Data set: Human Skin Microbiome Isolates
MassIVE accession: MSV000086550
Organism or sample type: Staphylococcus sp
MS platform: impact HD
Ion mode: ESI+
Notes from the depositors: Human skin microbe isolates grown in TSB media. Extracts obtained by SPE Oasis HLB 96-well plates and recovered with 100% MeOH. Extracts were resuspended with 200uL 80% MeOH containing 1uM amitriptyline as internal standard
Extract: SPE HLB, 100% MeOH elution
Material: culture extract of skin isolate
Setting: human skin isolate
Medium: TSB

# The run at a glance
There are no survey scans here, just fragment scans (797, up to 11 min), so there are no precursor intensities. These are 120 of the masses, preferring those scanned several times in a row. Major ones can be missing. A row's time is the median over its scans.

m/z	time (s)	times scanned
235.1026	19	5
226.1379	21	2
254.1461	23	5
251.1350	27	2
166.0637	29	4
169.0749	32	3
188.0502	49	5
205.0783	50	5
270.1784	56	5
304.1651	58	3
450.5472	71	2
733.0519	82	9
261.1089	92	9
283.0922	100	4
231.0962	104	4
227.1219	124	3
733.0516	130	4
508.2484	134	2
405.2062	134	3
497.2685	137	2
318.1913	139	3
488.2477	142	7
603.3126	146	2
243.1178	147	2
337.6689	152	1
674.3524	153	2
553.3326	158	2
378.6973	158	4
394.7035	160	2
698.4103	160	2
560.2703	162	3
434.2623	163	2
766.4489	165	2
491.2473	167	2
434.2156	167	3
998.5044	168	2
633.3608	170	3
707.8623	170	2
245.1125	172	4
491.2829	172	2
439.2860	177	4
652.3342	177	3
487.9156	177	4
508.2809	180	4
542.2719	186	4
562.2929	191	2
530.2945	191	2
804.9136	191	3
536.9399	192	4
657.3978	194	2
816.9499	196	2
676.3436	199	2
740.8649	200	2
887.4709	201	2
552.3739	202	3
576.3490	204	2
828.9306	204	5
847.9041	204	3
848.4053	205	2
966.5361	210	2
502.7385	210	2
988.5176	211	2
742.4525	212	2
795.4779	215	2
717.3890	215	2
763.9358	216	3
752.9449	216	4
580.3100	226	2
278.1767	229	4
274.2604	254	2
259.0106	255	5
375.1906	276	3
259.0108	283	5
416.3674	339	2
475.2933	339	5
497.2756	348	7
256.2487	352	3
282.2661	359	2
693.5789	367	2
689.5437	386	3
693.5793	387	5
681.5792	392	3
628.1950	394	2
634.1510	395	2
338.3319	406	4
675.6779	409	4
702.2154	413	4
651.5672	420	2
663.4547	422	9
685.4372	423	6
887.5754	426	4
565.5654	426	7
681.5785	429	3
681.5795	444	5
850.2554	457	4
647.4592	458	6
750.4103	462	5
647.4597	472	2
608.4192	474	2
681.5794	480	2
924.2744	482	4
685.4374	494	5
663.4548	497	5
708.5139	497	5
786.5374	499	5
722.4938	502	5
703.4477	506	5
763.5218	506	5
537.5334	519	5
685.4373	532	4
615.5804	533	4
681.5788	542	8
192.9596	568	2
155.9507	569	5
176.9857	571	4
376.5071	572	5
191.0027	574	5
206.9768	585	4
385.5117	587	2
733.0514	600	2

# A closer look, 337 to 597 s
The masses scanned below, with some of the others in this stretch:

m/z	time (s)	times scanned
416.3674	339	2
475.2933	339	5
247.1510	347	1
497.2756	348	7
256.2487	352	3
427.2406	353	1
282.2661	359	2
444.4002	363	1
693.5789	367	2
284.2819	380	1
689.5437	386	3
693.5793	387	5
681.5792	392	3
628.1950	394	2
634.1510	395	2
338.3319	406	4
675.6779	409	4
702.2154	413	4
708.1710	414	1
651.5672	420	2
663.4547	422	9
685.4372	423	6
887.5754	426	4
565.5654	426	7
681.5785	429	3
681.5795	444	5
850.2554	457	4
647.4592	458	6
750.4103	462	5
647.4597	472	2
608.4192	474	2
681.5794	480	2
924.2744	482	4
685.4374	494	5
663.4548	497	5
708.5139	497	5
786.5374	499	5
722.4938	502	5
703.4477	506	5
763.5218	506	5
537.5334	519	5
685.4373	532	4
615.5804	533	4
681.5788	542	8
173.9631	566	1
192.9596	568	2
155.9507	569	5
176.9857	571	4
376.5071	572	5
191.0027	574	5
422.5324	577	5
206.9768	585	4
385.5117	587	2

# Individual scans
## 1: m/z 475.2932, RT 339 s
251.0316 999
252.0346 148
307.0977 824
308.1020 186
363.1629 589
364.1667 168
Tentative composition C26H35N8O+. This ion alone may not settle the call. Some main peaks are unassigned, so the spectrum may be mixed.

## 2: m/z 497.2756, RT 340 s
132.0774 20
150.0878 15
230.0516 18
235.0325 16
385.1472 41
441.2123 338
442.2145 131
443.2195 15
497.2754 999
Tentative composition C26H34N8NaO+. This scan alone may not settle the call.
Annotated peaks:
  132.0774 C7H11NNa+
  441.2123 C22H26N8NaO+ (C4H8 lost)
  497.2754 precursor

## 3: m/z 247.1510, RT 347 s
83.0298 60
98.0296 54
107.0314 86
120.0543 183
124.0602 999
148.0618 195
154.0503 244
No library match. Formula: undetermined.

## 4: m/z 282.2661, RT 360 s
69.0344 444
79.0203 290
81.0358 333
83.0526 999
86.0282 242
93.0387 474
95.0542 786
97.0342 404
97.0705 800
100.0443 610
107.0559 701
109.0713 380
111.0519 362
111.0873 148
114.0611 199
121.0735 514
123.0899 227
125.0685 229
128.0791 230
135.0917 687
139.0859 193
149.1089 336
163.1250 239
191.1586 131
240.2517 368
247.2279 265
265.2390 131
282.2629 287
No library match. Formula: undetermined. Precursor loses NH3 to 265.2390, H2O + NH3 to 247.2279.

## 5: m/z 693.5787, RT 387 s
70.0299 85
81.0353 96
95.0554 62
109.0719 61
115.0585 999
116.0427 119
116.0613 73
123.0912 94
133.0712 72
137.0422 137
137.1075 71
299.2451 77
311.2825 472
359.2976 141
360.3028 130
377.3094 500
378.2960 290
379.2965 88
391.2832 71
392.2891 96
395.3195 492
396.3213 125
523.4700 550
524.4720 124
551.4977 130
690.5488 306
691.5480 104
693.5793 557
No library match. Formula: undetermined. Fragments with one fitting formula: 137.1075 C8H13N2+, 123.0912 C7H11N2+.

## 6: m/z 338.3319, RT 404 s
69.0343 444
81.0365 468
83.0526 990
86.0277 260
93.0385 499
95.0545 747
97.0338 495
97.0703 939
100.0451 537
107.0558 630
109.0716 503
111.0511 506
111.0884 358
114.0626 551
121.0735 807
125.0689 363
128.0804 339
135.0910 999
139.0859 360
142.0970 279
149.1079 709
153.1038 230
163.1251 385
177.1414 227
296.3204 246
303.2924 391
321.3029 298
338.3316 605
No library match. Formula: undetermined. Precursor loses C2H2O to 296.3204.

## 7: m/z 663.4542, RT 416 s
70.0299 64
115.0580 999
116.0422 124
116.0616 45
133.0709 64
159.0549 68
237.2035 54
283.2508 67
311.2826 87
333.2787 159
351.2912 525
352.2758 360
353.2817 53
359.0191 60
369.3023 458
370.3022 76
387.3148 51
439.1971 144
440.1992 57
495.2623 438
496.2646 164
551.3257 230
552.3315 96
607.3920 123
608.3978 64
Tentative composition C42H64O4P+.

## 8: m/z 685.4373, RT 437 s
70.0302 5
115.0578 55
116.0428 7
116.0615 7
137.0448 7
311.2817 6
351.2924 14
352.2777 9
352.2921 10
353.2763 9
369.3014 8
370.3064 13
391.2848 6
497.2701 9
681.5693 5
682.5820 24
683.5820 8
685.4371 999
Composition C42H63NaO4P+; not identified further. This ion alone may not settle the call.

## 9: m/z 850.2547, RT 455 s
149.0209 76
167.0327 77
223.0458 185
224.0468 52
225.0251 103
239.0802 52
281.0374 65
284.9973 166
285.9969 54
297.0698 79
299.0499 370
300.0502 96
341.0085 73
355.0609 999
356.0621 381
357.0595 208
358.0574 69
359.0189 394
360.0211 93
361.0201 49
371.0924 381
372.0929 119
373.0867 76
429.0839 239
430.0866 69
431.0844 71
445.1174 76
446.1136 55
Tentative composition C42H44NO18+. This ion alone may not settle the call.
Annotated peaks:
  223.0458 C7H11O8+
  225.0251 C6H9O9+
  284.9973 C6H7NO12+•
  300.0502 C15H10NO6+
  357.0595 C18H13O8+
  361.0201 C16H9O10+
  371.0924 C23H15O5+
  429.0839 C24H15NO7+•
  445.1174 C15H25O15+
  446.1136 C14H24NO15+

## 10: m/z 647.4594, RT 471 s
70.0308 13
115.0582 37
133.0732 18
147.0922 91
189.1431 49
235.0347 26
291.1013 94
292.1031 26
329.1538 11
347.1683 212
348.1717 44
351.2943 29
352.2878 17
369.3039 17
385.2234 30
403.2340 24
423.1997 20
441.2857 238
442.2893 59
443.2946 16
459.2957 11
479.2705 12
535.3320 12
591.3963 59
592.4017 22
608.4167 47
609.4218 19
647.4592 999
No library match. Formula: undetermined. Precursor loses C4H8 to 591.3963. Fragments with one fitting formula: 147.0922 C9H11N2+.

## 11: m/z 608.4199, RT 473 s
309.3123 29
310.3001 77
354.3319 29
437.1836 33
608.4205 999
Tentative composition C31H64NO6P2+. This scan alone may not settle the call.

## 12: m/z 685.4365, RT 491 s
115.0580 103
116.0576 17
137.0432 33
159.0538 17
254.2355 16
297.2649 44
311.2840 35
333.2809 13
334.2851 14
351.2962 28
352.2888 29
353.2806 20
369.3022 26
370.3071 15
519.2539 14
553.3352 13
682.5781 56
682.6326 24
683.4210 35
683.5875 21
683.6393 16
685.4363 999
Composition C42H63NaO4P+; not identified further. This ion alone may not settle the call.

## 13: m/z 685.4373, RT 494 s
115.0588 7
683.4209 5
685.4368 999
Composition C42H63NaO4P+; not identified further. This ion alone may not settle the call.

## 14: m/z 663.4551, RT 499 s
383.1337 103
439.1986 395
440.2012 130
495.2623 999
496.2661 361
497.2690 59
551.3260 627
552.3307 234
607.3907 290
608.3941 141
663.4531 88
Composition C42H64O4P+; not identified further. This scan alone may not settle the call.

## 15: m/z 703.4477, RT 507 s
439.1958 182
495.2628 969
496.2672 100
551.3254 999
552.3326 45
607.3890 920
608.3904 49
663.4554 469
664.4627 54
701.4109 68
Tentative composition C42H65NaO5P+.
Annotated peaks:
  495.2628 C28H41NaO4P+
  551.3254 C32H49NaO4P+ (C10H16O lost)
  663.4554 C42H64O4P+ (HNaO lost)

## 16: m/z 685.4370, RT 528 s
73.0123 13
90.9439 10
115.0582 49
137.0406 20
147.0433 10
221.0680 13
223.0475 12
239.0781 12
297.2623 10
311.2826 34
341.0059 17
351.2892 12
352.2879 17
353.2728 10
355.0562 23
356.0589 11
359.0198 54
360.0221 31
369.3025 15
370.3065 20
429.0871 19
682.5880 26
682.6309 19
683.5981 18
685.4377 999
Tentative composition C42H63NaO4P+. This ion alone may not settle the call.

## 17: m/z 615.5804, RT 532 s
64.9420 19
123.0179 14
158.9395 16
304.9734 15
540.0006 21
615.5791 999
Tentative composition C38H76N2NaO2+. This scan alone may not settle the call.

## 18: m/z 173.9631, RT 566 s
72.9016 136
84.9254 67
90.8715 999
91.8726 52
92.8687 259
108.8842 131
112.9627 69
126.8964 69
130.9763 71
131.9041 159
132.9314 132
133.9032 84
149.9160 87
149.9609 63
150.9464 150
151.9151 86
Likely inorganic or metal-containing ion.

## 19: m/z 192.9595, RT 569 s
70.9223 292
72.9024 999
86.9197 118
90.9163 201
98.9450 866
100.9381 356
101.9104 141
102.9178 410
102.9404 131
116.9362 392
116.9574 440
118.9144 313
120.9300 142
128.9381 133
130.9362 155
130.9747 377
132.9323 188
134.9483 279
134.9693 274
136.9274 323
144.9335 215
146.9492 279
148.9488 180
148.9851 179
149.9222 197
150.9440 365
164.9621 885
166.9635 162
Likely inorganic or metal-containing ion.

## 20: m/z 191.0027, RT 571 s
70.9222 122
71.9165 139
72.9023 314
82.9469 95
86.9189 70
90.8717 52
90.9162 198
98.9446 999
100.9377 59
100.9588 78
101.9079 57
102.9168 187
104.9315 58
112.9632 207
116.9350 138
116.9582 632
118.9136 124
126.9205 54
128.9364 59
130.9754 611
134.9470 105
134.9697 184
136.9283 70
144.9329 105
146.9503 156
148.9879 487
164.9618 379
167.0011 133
Likely inorganic or metal-containing ion.

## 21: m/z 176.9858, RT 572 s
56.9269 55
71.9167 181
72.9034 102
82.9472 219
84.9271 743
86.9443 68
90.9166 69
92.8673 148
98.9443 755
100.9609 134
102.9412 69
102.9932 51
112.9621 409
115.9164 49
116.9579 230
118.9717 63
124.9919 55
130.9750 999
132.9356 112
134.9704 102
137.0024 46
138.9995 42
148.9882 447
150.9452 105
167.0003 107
Likely inorganic or metal-containing ion.

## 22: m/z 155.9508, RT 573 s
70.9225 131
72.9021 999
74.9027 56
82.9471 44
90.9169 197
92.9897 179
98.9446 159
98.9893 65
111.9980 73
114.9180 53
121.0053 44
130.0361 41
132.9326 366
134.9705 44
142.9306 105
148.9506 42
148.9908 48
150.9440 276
Likely inorganic or metal-containing ion.

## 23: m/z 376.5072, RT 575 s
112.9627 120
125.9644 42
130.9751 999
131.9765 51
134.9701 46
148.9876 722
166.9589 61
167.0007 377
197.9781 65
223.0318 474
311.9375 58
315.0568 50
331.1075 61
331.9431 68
Likely inorganic or metal-containing ion. This scan alone may not settle the call.

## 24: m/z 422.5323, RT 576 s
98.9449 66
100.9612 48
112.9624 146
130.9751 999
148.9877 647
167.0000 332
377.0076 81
Likely inorganic or metal-containing ion.

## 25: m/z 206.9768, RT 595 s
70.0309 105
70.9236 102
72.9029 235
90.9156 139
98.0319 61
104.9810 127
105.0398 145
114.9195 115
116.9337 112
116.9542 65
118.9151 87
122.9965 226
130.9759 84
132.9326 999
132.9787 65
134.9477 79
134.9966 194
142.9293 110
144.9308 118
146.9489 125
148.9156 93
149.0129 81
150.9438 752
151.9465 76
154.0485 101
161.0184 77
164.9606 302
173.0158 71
Likely inorganic or metal-containing ion.

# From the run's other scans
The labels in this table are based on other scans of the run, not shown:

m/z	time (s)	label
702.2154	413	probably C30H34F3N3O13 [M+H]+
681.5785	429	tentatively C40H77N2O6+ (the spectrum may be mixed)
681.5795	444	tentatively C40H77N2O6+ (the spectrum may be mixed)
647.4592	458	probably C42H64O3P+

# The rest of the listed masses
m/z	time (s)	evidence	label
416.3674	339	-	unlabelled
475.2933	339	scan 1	tentatively C26H35N8O+ (the spectrum may be mixed)
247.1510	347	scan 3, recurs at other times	unlabelled (perhaps background, or a peak's tail)
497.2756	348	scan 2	tentatively C26H34N8NaO+
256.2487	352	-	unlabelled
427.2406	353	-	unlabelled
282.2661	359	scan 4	unlabelled
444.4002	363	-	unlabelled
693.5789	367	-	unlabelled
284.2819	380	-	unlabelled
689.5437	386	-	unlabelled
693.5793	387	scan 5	unlabelled
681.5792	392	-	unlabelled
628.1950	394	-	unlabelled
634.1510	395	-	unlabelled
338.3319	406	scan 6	unlabelled
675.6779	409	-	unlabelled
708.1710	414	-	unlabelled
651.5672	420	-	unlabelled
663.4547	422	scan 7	tentatively C42H64O4P+
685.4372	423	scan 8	probably C42H63NaO4P+
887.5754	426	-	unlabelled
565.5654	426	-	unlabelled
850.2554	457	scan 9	tentatively C42H44NO18+
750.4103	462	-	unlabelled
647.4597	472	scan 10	unlabelled
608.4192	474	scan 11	tentatively C31H64NO6P2+
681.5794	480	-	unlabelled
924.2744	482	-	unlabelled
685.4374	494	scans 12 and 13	probably C42H63NaO4P+
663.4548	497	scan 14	probably C42H64O4P+
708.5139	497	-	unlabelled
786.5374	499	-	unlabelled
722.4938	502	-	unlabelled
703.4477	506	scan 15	tentatively C42H65NaO5P+
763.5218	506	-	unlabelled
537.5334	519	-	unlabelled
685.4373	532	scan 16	tentatively C42H63NaO4P+
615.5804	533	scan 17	tentatively C38H76N2NaO2+
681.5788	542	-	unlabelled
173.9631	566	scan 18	probably an inorganic or metal-containing ion
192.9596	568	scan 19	probably an inorganic or metal-containing ion
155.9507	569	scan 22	probably an inorganic or metal-containing ion
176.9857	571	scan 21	probably an inorganic or metal-containing ion
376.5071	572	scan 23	probably an inorganic or metal-containing ion
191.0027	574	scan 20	probably an inorganic or metal-containing ion
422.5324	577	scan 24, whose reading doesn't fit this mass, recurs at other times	unlabelled (perhaps background, or a peak's tail)
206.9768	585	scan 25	probably an inorganic or metal-containing ion
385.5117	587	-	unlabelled